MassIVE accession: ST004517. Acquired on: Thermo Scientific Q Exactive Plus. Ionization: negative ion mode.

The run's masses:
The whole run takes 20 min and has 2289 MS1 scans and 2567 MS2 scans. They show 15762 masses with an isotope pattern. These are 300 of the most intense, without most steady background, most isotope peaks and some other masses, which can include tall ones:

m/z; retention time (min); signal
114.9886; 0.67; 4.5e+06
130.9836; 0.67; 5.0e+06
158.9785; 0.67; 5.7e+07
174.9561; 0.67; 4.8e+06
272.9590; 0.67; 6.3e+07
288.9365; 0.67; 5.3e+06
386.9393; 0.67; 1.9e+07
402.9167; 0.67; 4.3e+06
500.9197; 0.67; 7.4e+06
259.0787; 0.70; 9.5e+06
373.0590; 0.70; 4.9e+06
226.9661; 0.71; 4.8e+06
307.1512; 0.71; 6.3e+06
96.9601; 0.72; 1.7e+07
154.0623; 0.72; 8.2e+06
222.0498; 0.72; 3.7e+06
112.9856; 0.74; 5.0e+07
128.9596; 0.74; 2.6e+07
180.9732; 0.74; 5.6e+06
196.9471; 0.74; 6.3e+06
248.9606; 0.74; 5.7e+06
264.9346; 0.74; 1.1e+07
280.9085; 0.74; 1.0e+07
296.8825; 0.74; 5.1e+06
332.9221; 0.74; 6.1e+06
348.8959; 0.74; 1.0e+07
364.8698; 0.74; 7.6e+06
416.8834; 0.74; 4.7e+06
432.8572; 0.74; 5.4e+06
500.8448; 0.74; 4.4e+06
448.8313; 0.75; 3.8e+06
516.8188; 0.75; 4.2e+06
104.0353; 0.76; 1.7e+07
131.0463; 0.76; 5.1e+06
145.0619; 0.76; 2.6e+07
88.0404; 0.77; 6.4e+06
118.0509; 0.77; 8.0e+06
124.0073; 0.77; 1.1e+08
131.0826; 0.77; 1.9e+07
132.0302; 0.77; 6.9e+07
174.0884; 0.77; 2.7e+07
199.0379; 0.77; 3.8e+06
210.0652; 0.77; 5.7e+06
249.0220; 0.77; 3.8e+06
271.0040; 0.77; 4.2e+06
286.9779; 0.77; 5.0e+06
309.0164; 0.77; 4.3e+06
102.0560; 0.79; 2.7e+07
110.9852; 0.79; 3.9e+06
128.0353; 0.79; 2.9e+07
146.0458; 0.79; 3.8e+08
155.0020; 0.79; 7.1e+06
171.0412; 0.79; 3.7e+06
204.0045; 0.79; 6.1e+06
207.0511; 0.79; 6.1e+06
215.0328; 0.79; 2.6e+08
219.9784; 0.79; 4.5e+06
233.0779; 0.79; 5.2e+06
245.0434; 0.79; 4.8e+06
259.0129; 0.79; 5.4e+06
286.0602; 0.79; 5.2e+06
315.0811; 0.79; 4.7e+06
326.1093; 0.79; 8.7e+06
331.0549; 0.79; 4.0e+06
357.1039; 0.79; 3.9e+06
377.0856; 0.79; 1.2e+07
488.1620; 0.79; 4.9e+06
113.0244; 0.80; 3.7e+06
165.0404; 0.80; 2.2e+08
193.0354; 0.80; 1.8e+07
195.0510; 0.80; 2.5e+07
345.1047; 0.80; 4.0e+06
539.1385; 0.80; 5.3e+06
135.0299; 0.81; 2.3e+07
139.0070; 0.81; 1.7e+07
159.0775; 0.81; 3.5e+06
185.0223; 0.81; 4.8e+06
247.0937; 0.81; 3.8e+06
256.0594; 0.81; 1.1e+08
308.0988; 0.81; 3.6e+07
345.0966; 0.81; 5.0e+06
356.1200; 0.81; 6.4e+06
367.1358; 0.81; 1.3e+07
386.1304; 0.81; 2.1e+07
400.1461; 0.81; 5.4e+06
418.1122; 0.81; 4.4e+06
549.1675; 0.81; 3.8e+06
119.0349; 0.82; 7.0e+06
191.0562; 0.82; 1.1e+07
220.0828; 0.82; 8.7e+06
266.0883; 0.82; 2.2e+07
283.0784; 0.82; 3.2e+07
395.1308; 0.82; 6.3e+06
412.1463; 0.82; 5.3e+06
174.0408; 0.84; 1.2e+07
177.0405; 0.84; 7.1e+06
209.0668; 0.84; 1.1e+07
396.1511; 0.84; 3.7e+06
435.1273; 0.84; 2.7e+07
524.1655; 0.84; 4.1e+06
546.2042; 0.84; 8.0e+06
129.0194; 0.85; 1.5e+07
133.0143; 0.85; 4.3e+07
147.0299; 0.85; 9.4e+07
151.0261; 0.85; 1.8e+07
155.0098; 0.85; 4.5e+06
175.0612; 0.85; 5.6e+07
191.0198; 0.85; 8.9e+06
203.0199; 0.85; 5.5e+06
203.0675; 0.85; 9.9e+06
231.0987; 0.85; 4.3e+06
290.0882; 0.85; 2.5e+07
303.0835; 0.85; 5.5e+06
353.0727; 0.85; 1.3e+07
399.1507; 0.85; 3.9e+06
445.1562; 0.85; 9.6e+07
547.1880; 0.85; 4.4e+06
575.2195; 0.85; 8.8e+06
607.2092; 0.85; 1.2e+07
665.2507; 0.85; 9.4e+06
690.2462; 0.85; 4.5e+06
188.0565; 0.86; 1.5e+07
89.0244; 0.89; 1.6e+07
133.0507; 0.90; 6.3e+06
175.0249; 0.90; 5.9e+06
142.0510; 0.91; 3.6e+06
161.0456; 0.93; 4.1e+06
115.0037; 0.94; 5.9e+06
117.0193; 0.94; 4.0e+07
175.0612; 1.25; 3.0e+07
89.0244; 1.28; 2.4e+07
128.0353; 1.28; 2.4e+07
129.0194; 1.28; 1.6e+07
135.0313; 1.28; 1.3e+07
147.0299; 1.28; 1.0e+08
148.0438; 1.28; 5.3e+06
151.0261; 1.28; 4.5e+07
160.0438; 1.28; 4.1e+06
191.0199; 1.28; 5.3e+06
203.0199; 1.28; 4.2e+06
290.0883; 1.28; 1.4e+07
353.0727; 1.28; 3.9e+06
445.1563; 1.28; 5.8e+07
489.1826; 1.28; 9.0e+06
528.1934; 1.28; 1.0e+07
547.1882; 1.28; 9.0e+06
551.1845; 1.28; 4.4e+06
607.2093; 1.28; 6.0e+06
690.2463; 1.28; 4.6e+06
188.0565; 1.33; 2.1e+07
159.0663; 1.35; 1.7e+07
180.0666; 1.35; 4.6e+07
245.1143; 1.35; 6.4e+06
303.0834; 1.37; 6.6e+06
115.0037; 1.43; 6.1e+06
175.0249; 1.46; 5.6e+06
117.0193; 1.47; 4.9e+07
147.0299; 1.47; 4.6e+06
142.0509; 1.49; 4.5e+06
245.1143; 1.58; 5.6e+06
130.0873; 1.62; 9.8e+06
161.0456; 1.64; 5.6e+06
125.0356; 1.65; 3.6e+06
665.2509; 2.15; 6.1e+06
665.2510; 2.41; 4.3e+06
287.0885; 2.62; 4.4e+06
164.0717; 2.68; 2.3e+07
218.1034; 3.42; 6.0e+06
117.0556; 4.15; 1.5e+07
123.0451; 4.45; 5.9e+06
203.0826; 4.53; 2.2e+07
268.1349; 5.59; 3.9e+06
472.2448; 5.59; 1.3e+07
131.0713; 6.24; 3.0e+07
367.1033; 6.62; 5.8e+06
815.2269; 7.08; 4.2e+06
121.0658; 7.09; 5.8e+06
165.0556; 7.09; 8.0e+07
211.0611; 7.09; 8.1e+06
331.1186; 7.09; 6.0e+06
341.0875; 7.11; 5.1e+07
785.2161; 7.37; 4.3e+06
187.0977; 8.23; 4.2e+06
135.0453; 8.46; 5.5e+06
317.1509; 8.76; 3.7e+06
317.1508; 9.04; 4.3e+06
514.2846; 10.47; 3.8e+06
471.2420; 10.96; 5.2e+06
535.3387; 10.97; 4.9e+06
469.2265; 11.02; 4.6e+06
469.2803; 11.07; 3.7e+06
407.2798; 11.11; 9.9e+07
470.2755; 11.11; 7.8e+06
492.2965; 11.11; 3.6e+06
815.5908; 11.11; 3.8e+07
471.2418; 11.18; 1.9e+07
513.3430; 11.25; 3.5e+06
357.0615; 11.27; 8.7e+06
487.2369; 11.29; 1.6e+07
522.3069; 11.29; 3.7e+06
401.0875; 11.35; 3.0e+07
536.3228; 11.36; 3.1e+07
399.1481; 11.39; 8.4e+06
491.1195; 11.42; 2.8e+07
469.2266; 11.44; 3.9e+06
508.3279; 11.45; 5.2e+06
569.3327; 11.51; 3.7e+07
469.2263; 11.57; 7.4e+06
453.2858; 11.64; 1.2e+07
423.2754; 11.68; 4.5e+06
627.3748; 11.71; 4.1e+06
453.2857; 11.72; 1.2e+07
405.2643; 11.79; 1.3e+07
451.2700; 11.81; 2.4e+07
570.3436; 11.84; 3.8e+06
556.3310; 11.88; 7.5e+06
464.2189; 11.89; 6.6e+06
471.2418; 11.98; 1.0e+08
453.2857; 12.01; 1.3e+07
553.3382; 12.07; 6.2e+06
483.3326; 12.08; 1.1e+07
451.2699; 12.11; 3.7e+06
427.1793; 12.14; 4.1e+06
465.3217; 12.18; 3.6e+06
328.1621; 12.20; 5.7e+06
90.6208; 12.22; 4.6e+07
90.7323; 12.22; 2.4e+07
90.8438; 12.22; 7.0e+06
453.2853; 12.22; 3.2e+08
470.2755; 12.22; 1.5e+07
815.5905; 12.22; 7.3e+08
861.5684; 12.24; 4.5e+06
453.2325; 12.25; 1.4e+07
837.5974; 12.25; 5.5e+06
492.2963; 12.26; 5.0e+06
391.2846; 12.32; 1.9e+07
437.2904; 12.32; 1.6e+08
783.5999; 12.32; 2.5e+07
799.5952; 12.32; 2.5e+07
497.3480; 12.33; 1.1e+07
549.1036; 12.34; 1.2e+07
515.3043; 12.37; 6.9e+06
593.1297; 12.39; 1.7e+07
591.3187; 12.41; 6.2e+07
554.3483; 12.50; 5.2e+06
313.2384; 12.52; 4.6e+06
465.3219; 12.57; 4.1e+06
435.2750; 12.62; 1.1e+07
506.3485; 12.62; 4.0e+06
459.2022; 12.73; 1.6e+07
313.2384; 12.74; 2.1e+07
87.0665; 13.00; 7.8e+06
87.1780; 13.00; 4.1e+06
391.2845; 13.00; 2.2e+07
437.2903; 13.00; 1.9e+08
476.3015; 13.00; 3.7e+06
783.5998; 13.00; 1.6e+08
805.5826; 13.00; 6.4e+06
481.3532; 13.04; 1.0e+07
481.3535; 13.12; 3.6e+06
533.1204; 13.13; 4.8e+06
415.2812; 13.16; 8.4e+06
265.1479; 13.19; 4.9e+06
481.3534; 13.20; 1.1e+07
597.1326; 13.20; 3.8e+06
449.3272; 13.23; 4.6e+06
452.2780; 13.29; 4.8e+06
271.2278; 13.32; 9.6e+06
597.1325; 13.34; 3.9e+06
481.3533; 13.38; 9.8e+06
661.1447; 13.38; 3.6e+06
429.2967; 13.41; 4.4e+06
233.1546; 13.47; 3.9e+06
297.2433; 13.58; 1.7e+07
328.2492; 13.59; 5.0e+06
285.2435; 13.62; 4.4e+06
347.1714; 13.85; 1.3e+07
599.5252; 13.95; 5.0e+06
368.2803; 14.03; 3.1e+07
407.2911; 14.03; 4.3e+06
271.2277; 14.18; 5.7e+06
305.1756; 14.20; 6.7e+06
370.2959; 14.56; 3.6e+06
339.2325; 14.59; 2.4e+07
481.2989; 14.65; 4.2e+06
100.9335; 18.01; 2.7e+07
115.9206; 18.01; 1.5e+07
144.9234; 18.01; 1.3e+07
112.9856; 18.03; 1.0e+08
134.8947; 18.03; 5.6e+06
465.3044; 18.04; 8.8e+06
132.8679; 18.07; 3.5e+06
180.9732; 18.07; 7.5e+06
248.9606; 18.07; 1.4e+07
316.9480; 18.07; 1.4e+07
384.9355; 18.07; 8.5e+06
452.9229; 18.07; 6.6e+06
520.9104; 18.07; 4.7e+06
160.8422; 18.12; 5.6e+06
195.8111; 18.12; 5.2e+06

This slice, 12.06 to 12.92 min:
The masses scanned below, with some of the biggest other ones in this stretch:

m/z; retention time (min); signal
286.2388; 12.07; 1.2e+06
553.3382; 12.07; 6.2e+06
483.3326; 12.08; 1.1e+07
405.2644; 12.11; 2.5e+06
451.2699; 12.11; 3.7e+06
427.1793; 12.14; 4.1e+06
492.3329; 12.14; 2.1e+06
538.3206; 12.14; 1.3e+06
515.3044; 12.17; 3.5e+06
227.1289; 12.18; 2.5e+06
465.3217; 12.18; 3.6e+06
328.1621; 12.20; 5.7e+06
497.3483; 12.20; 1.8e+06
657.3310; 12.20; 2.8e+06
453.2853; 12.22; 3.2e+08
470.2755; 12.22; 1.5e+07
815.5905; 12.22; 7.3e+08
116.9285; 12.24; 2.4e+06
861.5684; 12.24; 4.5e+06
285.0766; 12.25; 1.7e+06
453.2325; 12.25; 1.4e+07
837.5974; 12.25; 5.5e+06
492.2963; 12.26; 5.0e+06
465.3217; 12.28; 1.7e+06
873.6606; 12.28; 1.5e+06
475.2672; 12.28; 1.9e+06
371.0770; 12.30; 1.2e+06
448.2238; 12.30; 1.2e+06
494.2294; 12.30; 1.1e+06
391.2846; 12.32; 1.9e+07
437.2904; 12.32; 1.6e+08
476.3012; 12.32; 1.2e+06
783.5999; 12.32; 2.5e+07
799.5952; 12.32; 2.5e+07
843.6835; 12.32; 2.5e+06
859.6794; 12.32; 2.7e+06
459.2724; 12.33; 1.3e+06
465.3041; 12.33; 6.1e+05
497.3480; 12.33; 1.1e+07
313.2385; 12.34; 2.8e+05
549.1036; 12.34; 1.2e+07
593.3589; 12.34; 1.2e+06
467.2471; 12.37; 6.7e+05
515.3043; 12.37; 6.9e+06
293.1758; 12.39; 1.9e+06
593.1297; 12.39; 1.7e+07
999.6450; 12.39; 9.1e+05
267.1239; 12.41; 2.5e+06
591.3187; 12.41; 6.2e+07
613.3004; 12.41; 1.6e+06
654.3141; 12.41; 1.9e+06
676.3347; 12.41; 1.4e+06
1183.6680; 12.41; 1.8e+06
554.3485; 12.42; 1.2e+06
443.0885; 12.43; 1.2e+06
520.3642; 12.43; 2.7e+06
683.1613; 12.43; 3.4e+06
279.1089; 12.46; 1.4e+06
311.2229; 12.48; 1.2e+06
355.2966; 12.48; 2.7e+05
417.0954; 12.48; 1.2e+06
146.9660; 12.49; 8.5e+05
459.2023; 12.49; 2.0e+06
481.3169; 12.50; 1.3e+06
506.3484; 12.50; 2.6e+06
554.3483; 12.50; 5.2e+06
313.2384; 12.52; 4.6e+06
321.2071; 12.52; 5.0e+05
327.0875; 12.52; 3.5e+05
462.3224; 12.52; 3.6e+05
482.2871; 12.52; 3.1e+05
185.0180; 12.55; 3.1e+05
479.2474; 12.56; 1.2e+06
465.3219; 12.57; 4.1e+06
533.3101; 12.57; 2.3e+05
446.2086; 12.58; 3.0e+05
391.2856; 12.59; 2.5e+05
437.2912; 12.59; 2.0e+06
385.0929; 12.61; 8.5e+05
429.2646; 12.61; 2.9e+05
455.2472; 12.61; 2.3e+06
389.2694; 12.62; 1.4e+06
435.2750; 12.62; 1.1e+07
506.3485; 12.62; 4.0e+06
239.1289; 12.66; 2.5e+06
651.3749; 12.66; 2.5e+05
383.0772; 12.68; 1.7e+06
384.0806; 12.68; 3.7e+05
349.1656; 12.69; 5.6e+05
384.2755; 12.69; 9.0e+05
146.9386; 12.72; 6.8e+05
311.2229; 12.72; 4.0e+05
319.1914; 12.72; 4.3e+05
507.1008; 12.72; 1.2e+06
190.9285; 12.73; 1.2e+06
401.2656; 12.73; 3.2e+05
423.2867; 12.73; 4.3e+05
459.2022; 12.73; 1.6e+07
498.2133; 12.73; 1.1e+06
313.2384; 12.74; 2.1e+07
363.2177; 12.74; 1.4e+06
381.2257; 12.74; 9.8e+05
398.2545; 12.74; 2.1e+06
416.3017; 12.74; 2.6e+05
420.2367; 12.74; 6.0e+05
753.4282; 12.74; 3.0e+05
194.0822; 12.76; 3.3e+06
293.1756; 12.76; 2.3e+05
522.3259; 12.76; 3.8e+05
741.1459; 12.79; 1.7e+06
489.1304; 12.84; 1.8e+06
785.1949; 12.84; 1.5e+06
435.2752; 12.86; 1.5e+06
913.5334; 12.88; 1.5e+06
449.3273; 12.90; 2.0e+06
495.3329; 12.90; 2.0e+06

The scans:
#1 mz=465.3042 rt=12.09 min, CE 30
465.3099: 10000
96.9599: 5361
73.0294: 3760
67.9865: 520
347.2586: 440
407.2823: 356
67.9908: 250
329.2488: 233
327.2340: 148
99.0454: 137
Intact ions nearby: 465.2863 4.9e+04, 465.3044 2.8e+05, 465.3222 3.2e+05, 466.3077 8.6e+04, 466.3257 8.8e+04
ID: Formula candidates: C27H45O4S-, score 0.45. The spectrum may be mixed.

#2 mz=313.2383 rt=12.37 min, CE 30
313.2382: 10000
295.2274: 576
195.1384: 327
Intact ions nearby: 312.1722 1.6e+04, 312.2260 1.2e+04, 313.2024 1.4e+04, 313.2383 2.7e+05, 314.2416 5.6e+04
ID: Ion C18H33O4-, likely [M-H]- of C18H34O4; structure open. Confidence 0.92. Likely class: Fatty Acyls. This scan alone may not settle the call.
Peaks:
313.2382 precursor
295.2274 C18H31O3- (H2O lost)
195.1384 C12H19O2-

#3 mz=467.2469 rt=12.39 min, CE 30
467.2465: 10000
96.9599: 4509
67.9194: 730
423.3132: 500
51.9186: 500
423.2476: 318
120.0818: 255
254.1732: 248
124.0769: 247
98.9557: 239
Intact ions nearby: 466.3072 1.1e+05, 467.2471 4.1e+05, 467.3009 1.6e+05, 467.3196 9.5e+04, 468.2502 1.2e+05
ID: Ion C25H39O6S-, likely [M-H]- of C25H40O6S; structure open. Confidence 0.79.
Candidates for C25H40O6S [M-H]-, with the chance of each:
halisulfate 9, CC1CCC2C(=CCCC2(C)C)C1(C)CCC(CCCC1=CC(=O)OC1)COS(=O)(=O)O 0.21
CC1CCC2C(=CCCC2(C)C)C1(C)CCC(CCCC1=CCOC1=O)COS(=O)(=O)O 0.04
other 0.75
Peaks:
467.2465 precursor
96.9599 HO4S-

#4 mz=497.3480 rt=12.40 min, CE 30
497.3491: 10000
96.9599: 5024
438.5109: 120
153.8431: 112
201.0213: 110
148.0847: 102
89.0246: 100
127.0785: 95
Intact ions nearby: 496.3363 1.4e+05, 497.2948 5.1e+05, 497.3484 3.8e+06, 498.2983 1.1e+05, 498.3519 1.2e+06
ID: Best ion formula, uncertain: C28H49O7-. This scan alone may not settle the call.

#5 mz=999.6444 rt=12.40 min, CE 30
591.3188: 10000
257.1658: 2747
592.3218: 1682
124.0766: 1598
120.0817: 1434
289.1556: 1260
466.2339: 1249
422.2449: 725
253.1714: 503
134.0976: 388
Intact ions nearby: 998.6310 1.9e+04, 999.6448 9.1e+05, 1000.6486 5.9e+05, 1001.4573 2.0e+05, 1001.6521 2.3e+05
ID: Not annotated.

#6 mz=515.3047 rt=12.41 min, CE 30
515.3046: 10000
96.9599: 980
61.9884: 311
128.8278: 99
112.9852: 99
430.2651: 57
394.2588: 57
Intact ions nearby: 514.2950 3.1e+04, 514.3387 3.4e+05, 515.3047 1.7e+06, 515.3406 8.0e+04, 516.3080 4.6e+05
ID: Best ion formula, uncertain: C27H47O7S-. This scan alone may not settle the call. Confidence 0.75.
Peaks:
515.3046 precursor
96.9599 HO4S-

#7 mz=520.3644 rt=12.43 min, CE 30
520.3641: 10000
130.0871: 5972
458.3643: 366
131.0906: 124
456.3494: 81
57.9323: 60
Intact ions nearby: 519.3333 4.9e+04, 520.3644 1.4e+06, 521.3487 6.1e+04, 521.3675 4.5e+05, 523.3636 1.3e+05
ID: Best ion formula, uncertain: C30H50NO6-. Confidence 0.82. Likely class: Steroids and steroid derivatives.
Candidates for C30H51NO6 [M-H]-, with the chance of each:
Leucocholic acid, CC(C)CC(NC(=O)CCC(C)C1CCC2C3C(O)CC4CC(O)CCC4(C)C3CC(O)C12C)C(=O)O 0.08
CC(CCC(=O)NCCCCCC(=O)O)C1CCC2C3C(O)CC4CC(O)CCC4(C)C3CC(O)C12C 0.06
Ile-CA, CCC(C)C(NC(=O)CCC(C)C1CCC2C3C(O)CC4CC(O)CCC4(C)C3CC(O)C12C)C(=O)O 0.04
CCC(C)C(NC(=O)CCC(C)C1CCC2C3CC(O)C4CC(O)CCC4(C)C3CC(O)C12C)C(=O)O 0.04
other 0.78
Peaks:
520.3641 precursor
458.3643 C29H48NO3- (CH2O3 lost)
130.0871 C6H12NO2-

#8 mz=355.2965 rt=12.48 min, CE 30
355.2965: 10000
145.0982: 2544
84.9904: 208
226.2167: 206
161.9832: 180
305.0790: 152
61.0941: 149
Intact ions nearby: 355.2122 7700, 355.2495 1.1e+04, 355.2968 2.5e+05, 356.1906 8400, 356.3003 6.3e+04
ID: Ion C20H39N2O3-, likely [M-H]- of C20H40N2O3; structure open. Confidence 0.74.
Candidates for C20H40N2O3 [M-H]-, with the chance of each:
N6-myristoyl lysine, CCCCCCCCCCCCCC(=O)NCCCCC(N)C(=O)O 0.30
Lys-C14:0, CCCCCCCCCCCCCC(=O)NC(CCCCN)C(=O)O 0.17
other 0.53
Peaks:
355.2965 precursor
226.2167 C14H28NO-
145.0982 C6H13N2O2-

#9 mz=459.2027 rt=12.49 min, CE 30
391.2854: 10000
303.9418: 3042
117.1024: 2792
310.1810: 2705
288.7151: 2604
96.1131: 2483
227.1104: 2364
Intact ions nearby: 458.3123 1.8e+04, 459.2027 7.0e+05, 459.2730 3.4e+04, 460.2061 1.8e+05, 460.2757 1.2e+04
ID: Best ion formula, uncertain: C25H31O8-. This scan alone may not settle the call. Much of the strong signal is not assigned to this ion.

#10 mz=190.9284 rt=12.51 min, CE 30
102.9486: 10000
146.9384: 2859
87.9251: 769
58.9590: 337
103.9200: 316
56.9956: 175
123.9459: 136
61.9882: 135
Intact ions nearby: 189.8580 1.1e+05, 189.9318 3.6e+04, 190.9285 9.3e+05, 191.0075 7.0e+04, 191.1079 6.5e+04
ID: Likely inorganic or metal-containing ion. Confidence 0.80.

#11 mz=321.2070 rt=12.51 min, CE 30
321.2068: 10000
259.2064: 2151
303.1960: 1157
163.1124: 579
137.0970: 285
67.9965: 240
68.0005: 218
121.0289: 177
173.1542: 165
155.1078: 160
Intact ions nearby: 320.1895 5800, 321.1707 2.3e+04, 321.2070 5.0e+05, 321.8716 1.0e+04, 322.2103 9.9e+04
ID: Ion C19H29O4-, likely [M-H]- of C19H30O4; structure open. Confidence 0.98.
Peaks:
321.2068 precursor
303.1960 C19H27O3- (H2O lost)
259.2064 C18H27O- (CH2O3 lost)
173.1542 C10H21O2-
163.1124 C11H15O-
155.1078 C9H15O2-
137.0970 C9H13O-
121.0289 C7H5O2-

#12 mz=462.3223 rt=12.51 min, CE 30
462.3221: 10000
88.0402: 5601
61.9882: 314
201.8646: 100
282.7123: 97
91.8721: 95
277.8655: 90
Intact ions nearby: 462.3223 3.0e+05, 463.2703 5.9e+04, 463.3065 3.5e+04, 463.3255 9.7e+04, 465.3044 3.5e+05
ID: Best ion formula, uncertain: C27H44NO5-. Confidence 0.85. Likely class: Steroids and steroid derivatives.
Candidates for C27H45NO5 [M-H]-, with the chance of each:
Sarcoursodeoxycholic acid, CC(CCC(=O)N(C)CC(=O)O)C1CCC2C3C(O)CC4CC(O)CCC4(C)C3CCC12C 0.23
Ala-DCA, CC(NC(=O)CCC(C)C1CCC2C3CCC4CC(O)CCC4(C)C3CC(O)C12C)C(=O)O 0.08
CC(CCC(=O)N(C)CC(=O)O)C1CCC2C3CCC4CC(O)CCC4(C)C3CC(O)C12C 0.07
other 0.62
Peaks:
462.3221 precursor
88.0402 C3H6NO2-

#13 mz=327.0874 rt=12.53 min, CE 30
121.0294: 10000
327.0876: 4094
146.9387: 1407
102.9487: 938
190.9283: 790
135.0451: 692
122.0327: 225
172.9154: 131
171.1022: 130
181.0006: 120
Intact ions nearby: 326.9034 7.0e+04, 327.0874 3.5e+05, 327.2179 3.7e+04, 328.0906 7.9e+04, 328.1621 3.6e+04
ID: Ion formula C18H15O6-; adduct and structure open. Confidence 0.98.
Candidates for C18H16O6 [M-H]-, with the chance of each:
4-[[3-(4-formylphenoxy)-1,4-dioxan-2-yl]oxy]benzaldehyde, O=Cc1ccc(OC2OCCOC2Oc2ccc(C=O)cc2)cc1 0.07
COC(=O)c1ccc(COC(=O)c2ccc(C(=O)OC)cc2)cc1 0.05
(5-benzoyloxy-1,4-dioxan-2-yl) benzoate, O=C(OC1COC(OC(=O)c2ccccc2)CO1)c1ccccc1 0.04
[(3R,4R,5R)-4-benzoyloxy-5-hydroxyoxolan-3-yl] benzoate, O=C(OC1COC(O)C1OC(=O)c1ccccc1)c1ccccc1 0.04
other 0.80
Peaks:
327.0876 precursor
135.0451 C8H7O2-
121.0294 C7H5O2-

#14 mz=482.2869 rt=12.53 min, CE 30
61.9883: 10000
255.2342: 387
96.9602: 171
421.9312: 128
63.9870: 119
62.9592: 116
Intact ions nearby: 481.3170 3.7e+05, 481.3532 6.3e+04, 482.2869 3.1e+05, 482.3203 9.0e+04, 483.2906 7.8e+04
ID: Formula candidates: C24H40N3O7-, score 0.52.

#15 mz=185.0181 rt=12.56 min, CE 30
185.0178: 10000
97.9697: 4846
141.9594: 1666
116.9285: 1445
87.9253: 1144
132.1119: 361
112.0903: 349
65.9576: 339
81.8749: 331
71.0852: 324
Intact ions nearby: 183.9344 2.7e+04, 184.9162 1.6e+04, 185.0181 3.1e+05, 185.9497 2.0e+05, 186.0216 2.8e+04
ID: Likely inorganic or metal-containing ion. Confidence 0.65.

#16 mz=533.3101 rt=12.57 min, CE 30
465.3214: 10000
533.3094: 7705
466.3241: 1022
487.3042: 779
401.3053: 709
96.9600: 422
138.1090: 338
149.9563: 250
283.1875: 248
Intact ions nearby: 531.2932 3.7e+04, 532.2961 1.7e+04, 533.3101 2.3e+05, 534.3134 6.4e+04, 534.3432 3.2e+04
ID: Best ion formula, uncertain: C28H46NaO8-. This ion alone may not settle the call. Confidence 0.79.
Peaks:
533.3094 precursor
487.3042 C27H44NaO6- (CH2O2 lost)
465.3214 C27H45O6- (CHNaO2 lost)
401.3053 C26H41O3-

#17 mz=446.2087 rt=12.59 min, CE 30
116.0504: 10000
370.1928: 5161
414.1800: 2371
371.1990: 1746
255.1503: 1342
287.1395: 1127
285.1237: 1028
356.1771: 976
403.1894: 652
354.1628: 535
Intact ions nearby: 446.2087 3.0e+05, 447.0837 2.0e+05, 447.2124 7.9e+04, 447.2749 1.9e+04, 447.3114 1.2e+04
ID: Best ion formula, uncertain: C26H28N3O4-. Confidence 0.57.
Peaks:
370.1928 C24H24N3O- (C2H4O3 lost)
356.1771 C23H22N3O- (C3H6O3 lost)
287.1395 C16H19N2O3-
285.1237 C16H17N2O3-
255.1503 C16H19N2O-
116.0504 C8H6N-

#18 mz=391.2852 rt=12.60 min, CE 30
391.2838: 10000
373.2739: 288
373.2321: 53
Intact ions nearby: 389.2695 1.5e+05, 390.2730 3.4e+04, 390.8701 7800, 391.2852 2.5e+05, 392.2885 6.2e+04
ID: Best ion formula, uncertain: C24H39O4-. Possibly formed in the source. Confidence 0.69.
Peaks:
391.2838 precursor
373.2739 C24H37O3- (H2O lost)

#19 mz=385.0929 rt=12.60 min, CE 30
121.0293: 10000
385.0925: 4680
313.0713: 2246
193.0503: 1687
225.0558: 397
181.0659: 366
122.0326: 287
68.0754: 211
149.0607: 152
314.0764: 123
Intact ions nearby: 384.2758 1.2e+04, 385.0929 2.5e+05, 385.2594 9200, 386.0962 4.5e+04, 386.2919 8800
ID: Ion C20H17O8-, likely [M-H]- of C20H18O8; structure open. Confidence 0.89.
Peaks:
385.0925 precursor
313.0713 C17H13O6- (C3H4O2 lost)
193.0503 C10H9O4-
121.0293 C7H5O2-

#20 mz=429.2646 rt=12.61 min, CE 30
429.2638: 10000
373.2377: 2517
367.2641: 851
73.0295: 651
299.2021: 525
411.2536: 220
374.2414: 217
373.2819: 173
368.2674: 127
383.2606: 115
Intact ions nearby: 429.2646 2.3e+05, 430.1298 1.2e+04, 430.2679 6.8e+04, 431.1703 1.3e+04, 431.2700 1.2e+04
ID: Ion C26H37O5-, likely [M-H]- of C26H38O5; structure open. Confidence 0.80.
Peaks:
429.2638 precursor
411.2536 C26H35O4- (H2O lost)
373.2377 C23H33O4- (C3H4O lost)
367.2641 C25H35O2- (CH2O3 lost)
299.2021 C20H27O2-
73.0295 C3H5O2-

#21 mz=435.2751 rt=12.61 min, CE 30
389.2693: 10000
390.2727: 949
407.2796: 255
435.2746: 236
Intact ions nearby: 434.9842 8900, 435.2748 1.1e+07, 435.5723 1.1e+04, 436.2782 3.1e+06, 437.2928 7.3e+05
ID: Ion formula C25H39O6-; adduct and structure open. Confidence 1.00. Likely class: Steroids and steroid derivatives.
Peaks:
435.2746 precursor
389.2693 C24H37O4- (CH2O2 lost)

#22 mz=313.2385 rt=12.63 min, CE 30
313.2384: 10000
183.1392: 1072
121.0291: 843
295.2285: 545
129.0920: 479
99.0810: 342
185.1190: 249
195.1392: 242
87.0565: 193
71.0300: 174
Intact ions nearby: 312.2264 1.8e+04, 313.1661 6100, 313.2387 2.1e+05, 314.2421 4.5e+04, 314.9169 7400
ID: Tentatively the lipid FA 18:1;O2 (C18H34O4, [M-H]-). Confidence 0.67.
Peaks:
313.2384 precursor
295.2285 C18H31O3- (H2O lost)
195.1392 C12H19O2-
185.1190 C10H17O3-
183.1392 C11H19O2-
129.0920 C7H13O2-
121.0291 C7H5O2-
99.0810 C6H11O-

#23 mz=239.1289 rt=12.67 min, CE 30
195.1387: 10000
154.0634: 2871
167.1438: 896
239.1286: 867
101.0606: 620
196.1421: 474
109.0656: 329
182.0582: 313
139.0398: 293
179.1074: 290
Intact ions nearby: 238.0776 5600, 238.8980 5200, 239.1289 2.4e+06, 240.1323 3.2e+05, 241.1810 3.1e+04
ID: Ion C13H19O4-, likely [M-H]- of C13H20O4; structure open. Confidence 0.99.
Candidates for C13H20O4 [M-H]-, with the chance of each:
CC(C)CC(=O)C1=C(O)C(CC(C)C)OC1=O 0.07
CC(C)(C)C(=O)C1(O)OC(=O)C=C1C(C)(C)C (in silico) 0.07
other 0.86
Peaks:
239.1286 precursor
195.1387 C12H19O2- (CO2 lost)
167.1438 C11H19O- (C2O3 lost)
154.0634 C8H10O3-•
101.0606 C5H9O2-

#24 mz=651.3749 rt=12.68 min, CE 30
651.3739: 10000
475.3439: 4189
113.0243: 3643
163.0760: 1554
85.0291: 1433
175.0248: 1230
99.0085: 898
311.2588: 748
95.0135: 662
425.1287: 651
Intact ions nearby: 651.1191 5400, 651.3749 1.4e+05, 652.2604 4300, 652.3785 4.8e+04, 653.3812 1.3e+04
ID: Ion formula C35H55O11-; adduct and structure open. Confidence 1.00.
Peaks:
651.3739 precursor
475.3439 C29H47O5-
311.2588 C19H35O3-
175.0248 C6H7O6-
163.0760 C10H11O2-
113.0243 C5H5O3-
99.0085 C4H3O3-
95.0135 C5H3O2-
85.0291 C4H5O2-

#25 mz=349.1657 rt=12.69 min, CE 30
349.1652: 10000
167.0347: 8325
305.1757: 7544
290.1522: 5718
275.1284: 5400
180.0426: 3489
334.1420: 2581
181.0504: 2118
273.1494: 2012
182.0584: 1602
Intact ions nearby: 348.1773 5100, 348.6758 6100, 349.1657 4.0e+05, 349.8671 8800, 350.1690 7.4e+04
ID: Ion formula C19H25O6-; adduct and structure open. Confidence 1.00. Likely class: Prenol lipids.
Peaks:
349.1652 precursor
334.1420 C18H22O6-•
305.1757 C18H25O4- (CO2 lost)
290.1522 C17H22O4-•
275.1284 C16H19O4- (C3H6O2 lost)
273.1494 C17H21O3- (C2H4O3 lost)
182.0584 C9H10O4-•
181.0504 C9H9O4-
180.0426 C9H8O4-•
167.0347 C8H7O4-

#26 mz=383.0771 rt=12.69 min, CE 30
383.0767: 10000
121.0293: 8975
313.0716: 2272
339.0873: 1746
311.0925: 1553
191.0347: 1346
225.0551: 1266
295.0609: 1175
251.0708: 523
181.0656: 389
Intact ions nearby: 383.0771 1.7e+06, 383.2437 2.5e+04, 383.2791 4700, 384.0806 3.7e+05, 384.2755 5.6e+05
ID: Ion C20H15O8-, likely [M-H]- of C20H16O8; structure open. Confidence 0.96.
Candidates for C20H16O8 [M-H]-, with the chance of each:
O=C1OCCOC(=O)c2ccc(cc2)C(=O)OCCOC(=O)c2ccc1cc2 0.34
O=C1OCCOC(=O)c2ccccc2C(=O)OCCOC(=O)c2ccccc21 0.15
O=C1OCCOC(=O)c2cccc(c2)C(=O)OCCOC(=O)c2cccc1c2 0.09
other 0.42
Peaks:
383.0767 precursor
339.0873 C19H15O6- (CO2 lost)
313.0716 C17H13O6- (C3H2O2 lost)
311.0925 C18H15O5- (C2O3 lost)
295.0609 C17H11O5- (C3H4O3 lost)
251.0708 C16H11O3-
225.0551 C14H9O3-
191.0347 C10H7O4-
181.0656 C13H9O-
121.0293 C7H5O2-

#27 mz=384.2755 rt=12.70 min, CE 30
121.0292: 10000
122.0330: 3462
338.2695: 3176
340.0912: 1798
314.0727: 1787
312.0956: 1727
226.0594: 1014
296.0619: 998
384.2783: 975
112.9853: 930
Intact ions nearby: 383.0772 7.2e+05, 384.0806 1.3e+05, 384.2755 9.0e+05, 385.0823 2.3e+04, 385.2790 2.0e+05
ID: Best ion formula, uncertain: C21H38NO5-. Confidence 0.58.
Peaks:
384.2783 precursor
338.2695 C20H36NO3- (CH2O2 lost)
121.0292 C7H5O2-

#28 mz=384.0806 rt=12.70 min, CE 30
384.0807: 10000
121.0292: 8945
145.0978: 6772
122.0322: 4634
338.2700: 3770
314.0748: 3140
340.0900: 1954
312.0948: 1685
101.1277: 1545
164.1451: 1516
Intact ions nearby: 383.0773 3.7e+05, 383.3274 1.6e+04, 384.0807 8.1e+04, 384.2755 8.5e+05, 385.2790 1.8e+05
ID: Ion formula C20H15O8-; adduct and structure open. What was isolated is the M+1 isotope of that ion. The spectrum may be mixed.

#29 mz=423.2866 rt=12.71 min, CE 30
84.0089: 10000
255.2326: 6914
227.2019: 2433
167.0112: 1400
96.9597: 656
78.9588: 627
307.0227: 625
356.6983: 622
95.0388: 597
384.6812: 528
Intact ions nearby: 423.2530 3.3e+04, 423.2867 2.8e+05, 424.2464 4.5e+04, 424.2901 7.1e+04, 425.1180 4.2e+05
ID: Formula candidates: C23H39N2O5-, score 0.54. If right, neutral C23H40N2O5, [M-H]-. Under C23H39N2O5-: fragment formulas: 255.2326 C16H31O2-, 227.2019 C14H27O2-, 84.0089 C3H2NO2-.

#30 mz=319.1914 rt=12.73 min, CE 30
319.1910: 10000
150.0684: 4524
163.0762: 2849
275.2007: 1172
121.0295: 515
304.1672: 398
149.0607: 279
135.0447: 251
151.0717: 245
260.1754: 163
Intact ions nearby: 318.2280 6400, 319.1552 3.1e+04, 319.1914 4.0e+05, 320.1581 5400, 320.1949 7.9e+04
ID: [M-H]- of C19H28O4; best candidate, uncertain: 5'-Carboxy-alpha-chromanol, Cc1c(C)c2c(c(C)c1O)CCC(C)(CCCC(C)C(=O)O)O2. Confidence 0.53.
Candidates for C19H28O4 [M-H]-, with the chance of each:
5'-Carboxy-alpha-chromanol, Cc1c(C)c2c(c(C)c1O)CCC(C)(CCCC(C)C(=O)O)O2 0.53
CC1=C(C)C(=O)C(CCCCCCCCCC(=O)O)=C(C)C1=O 0.06
CCCCCCC1(C(=O)O)CCc2c(C)c(O)c(C)c(C)c2O1 0.06
CCC1CCc2c(C)c(O)c(C)c(C)c2OCCCCC(=O)O1 0.03
other 0.32
Peaks:
319.1910 precursor
275.2007 C18H27O2- (CO2 lost)
163.0762 C10H11O2-
150.0684 C9H10O2-•
149.0607 C9H9O2-
135.0447 C8H7O2-
121.0295 C7H5O2-

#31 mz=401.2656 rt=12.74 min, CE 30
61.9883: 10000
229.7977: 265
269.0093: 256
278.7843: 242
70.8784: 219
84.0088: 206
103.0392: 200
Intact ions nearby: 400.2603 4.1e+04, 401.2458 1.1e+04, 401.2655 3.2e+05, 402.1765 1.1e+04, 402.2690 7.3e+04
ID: Best ion formula, uncertain: C20H37N2O6-. Confidence 0.85.

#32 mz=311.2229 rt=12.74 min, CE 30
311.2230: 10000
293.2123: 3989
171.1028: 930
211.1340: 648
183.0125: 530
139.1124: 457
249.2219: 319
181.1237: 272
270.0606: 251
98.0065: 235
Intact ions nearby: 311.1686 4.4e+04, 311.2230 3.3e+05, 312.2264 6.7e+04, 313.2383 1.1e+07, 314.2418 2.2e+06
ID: Ion C18H31O4-, likely [M-H]- of C18H32O4; structure open. Confidence 0.97. Likely class: Fatty Acyls.
Peaks:
311.2230 precursor
293.2123 C18H29O3- (H2O lost)
249.2219 C17H29O- (CH2O3 lost)
211.1340 C12H19O3-
181.1237 C11H17O2-
171.1028 C9H15O3-
139.1124 C9H15O-

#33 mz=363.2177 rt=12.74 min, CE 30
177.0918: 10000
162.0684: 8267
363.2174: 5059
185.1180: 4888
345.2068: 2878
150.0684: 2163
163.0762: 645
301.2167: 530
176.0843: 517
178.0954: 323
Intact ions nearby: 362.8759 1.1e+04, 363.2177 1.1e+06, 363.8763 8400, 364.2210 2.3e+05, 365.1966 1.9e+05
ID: Ion formula C21H31O5-; adduct and structure open. Confidence 1.00.
Peaks:
363.2174 precursor
345.2068 C21H29O4- (H2O lost)
301.2167 C20H29O2- (CH2O3 lost)
185.1180 C10H17O3-
177.0918 C11H13O2-
163.0762 C10H11O2-
162.0684 C10H10O2-•
150.0684 C9H10O2-•

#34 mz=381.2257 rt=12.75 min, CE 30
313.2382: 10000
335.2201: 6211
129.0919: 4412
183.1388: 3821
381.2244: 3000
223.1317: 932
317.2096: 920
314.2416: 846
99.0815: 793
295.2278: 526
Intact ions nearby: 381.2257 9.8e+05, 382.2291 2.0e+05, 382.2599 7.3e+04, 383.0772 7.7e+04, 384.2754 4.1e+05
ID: Best ion formula, uncertain: C19H34NaO6-. This ion alone may not settle the call. Confidence 0.83.
Peaks:
381.2244 precursor
335.2201 C18H32NaO4- (CH2O2 lost)
317.2096 C18H30NaO3- (CH2O2 + H2O lost)
313.2382 C18H33O4- (CHNaO2 lost)
295.2278 C18H31O3- (CH3NaO3 lost)
223.1317 C11H20NaO3-
183.1388 C11H19O2-
129.0919 C7H13O2-
99.0815 C6H11O-

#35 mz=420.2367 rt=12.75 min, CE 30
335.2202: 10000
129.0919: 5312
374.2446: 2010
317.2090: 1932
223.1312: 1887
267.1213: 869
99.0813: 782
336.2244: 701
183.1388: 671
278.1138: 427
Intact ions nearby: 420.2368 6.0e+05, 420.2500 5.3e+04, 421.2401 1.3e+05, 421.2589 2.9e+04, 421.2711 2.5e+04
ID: Unknown.

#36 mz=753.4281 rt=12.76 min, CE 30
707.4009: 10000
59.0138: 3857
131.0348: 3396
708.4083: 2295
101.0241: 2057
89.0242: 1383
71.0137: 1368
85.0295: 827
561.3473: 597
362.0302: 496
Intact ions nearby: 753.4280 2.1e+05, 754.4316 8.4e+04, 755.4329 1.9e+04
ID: No confident match or formula.

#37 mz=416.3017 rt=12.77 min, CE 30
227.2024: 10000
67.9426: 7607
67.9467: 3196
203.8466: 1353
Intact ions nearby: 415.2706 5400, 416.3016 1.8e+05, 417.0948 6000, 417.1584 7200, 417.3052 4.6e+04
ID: Tentatively the lipid CAR 14:0 (C21H41NO4, [M+HCOO]-). Much of the strong signal is not assigned to this ion.

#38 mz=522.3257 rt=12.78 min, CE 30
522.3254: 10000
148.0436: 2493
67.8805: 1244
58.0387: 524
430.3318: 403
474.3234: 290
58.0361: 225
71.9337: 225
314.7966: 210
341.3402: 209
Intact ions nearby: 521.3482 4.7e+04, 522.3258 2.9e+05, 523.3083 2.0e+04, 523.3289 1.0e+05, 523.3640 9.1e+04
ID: Ion C29H48NO5S-, likely [M-H]- of C29H49NO5S; structure open. Confidence 0.71. Likely class: Steroids and steroid derivatives.
Candidates for C29H49NO5S [M-H]-, with the chance of each:
Met-CDCA, CSCCC(NC(=O)CCC(C)C1CCC2C3C(O)CC4CC(O)CCC4(C)C3CCC12C)C(=O)O 0.17
Met-DCA, CSCCC(NC(=O)CCC(C)C1CCC2C3CCC4CC(O)CCC4(C)C3CC(O)C12C)C(=O)O 0.14
other 0.69
Peaks:
522.3254 precursor
474.3234 C28H44NO5- (CH4S lost)
430.3318 C27H44NO3- (C2H4O2S lost)
148.0436 C5H10NO2S-

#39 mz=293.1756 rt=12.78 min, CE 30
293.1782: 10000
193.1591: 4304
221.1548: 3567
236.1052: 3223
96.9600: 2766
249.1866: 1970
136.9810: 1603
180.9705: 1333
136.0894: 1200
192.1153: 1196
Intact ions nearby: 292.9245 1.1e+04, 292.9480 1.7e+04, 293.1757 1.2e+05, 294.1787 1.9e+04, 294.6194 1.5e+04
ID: Precursor loses CO2 to 249.1866. Formula candidates: C17H25O4-, score 0.87. Under C17H25O4-: fragments: 249.1866 C16H25O2-, 221.1548 C14H21O2-, 193.1591 C13H21O-. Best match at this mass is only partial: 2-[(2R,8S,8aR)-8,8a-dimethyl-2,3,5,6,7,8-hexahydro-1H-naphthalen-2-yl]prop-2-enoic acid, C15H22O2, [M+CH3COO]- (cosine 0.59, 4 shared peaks).

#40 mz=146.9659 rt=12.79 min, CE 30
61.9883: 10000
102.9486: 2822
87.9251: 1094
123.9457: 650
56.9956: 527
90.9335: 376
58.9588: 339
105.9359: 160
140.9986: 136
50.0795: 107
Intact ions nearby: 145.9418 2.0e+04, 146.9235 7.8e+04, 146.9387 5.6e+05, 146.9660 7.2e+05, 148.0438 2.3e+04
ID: Likely inorganic or metal-containing ion. This scan alone may not settle the call. Confidence 0.78.

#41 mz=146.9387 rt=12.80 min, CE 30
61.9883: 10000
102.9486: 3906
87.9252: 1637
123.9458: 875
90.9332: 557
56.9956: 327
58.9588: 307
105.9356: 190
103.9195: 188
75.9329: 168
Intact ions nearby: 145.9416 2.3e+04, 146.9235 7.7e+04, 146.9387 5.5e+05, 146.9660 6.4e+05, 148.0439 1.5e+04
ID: Likely inorganic or metal-containing ion. This scan alone may not settle the call. Confidence 0.78. The spectrum may be mixed.

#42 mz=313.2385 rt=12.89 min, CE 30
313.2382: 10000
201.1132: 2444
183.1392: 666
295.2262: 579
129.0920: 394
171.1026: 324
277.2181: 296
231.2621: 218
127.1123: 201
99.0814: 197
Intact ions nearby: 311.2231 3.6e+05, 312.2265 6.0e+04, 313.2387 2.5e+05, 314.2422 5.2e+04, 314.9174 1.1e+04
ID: Ion C18H33O4-, likely [M-H]- of C18H34O4; structure open. Confidence 0.98. Likely class: Fatty Acyls.
Peaks:
313.2382 precursor
201.1132 C10H17O4-
183.1392 C11H19O2-
171.1026 C9H15O3-
129.0920 C7H13O2-
127.1123 C8H15O-
99.0814 C6H11O-

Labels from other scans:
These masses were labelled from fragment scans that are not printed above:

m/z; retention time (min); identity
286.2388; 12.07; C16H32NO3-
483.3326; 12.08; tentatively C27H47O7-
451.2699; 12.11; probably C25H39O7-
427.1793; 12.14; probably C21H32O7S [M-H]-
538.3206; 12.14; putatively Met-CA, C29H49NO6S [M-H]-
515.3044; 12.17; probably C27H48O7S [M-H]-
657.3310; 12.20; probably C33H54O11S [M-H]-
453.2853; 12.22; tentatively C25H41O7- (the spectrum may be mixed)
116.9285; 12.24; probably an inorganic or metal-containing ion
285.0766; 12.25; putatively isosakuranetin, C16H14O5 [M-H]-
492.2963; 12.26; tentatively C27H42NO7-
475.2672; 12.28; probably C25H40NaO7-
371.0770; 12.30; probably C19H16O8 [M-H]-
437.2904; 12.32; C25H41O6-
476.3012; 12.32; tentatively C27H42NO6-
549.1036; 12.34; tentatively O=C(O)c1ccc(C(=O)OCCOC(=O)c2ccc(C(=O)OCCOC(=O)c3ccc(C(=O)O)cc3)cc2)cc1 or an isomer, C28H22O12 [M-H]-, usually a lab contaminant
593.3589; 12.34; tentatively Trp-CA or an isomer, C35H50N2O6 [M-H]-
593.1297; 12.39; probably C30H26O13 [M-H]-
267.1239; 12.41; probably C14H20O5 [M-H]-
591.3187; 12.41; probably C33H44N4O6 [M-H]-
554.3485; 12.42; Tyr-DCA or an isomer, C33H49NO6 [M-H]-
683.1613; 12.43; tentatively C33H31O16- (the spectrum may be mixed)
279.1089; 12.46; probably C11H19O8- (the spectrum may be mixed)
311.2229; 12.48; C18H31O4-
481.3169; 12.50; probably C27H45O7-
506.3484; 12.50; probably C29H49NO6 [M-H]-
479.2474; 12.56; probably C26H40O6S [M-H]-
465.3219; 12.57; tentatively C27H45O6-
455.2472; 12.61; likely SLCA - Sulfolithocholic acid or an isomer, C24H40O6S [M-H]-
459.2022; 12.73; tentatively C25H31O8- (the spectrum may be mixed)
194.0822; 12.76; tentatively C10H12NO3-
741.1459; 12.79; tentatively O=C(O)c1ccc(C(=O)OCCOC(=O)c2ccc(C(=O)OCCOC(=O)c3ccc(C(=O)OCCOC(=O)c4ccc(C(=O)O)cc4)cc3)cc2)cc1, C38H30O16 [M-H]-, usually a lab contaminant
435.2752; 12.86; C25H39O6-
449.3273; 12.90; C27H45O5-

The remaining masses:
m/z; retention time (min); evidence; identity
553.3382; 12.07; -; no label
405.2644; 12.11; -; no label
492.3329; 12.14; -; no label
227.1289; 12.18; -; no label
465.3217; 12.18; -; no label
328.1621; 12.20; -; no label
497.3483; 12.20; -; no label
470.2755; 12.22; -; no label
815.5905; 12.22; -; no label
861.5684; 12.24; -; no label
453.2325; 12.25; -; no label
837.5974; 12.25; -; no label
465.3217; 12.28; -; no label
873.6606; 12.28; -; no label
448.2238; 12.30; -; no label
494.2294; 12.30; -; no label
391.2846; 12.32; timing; probably [M-H]- of the molecule that gives 437.2904 (C24H40O4)
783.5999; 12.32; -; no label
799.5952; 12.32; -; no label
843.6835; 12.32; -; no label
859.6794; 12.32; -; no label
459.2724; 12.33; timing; probably [M-H+HCOONa]- of the molecule that gives 437.2904 (C24H40O4)
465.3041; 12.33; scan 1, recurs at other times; no label (perhaps background, or a peak's tail)
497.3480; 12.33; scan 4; tentatively C28H49O7-
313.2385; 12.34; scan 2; probably C18H34O4 [M-H]-
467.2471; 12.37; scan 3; probably C25H40O6S [M-H]-
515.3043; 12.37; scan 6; tentatively C27H47O7S-
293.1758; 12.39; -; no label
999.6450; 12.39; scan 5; no label
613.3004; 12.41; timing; probably [M+Na-2H]- of the molecule that gives 591.3187 (C33H44N4O6)
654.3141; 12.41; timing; probably [M+NO3]- of the molecule that gives 591.3187 (C33H44N4O6)
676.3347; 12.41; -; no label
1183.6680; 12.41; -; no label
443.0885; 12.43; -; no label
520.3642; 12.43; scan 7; tentatively C30H50NO6-
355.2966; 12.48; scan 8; probably C20H40N2O3 [M-H]-
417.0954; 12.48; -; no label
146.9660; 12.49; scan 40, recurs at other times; probably an inorganic or metal-containing ion (perhaps background, or a peak's tail)
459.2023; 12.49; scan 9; tentatively C25H31O8- (the spectrum may be mixed)
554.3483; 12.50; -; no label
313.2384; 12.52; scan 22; tentatively FA 18:1;O2, C18H34O4 [M-H]-
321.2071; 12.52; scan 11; probably C19H30O4 [M-H]-
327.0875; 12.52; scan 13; C18H15O6-
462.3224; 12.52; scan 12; tentatively C27H44NO5-
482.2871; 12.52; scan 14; no label
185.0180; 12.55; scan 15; probably an inorganic or metal-containing ion
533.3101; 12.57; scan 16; tentatively C28H46NaO8-
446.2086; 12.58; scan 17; tentatively C26H28N3O4-
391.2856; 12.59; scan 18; tentatively C24H39O4-
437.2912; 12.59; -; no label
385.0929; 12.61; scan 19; probably C20H18O8 [M-H]-
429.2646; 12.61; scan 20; probably C26H38O5 [M-H]-
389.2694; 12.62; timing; probably an in-source fragment of the molecule that gives 435.2750 (C25H39O6-)
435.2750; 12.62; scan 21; C25H39O6-
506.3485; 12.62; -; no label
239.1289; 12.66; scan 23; probably C13H20O4 [M-H]-
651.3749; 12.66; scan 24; C35H55O11-
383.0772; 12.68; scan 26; probably C20H16O8 [M-H]-
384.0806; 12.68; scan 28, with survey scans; probably an isotope peak of 383.0772
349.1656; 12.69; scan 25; C19H25O6-
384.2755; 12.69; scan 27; tentatively C21H38NO5-
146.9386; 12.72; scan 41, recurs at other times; probably an inorganic or metal-containing ion (perhaps background, or a peak's tail)
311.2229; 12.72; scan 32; probably C18H32O4 [M-H]-
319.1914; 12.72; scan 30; tentatively 5'-Carboxy-alpha-chromanol, C19H28O4 [M-H]-
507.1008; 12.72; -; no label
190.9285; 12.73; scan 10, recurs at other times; probably an inorganic or metal-containing ion (perhaps background, or a peak's tail)
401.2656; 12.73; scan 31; tentatively C20H37N2O6-
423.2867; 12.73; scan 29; no label
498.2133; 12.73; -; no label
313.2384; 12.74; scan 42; probably C18H34O4 [M-H]-
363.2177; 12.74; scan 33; C21H31O5-
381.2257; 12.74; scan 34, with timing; probably [M-H+HCOONa]- of the molecule that gives 313.2384 (C18H34O4)
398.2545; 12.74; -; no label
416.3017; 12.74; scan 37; tentatively CAR 14:0, C21H41NO4 [M+HCOO]- (the spectrum may be mixed)
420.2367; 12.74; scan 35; no label
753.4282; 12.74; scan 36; no label
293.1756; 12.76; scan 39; no label
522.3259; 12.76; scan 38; probably C29H49NO5S [M-H]-
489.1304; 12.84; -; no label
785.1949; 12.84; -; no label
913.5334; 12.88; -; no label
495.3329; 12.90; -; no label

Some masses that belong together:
- At 12.32 min, 3 masses probably come from one molecule, C24H40O4: 437.2904 [M+HCOO]-, 391.2846 [M-H]- and 459.2724 [M-H+HCOONa]-.
- At 12.41 min, 3 masses probably come from one molecule, C33H44N4O6: 591.3187 [M-H]-, 654.3141 [M+NO3]- and 613.3004 [M+Na-2H]-.
- At 12.74 min, 2 masses probably come from one molecule, C18H34O4: 313.2384 [M-H]- and 381.2257 [M-H+HCOONa]-.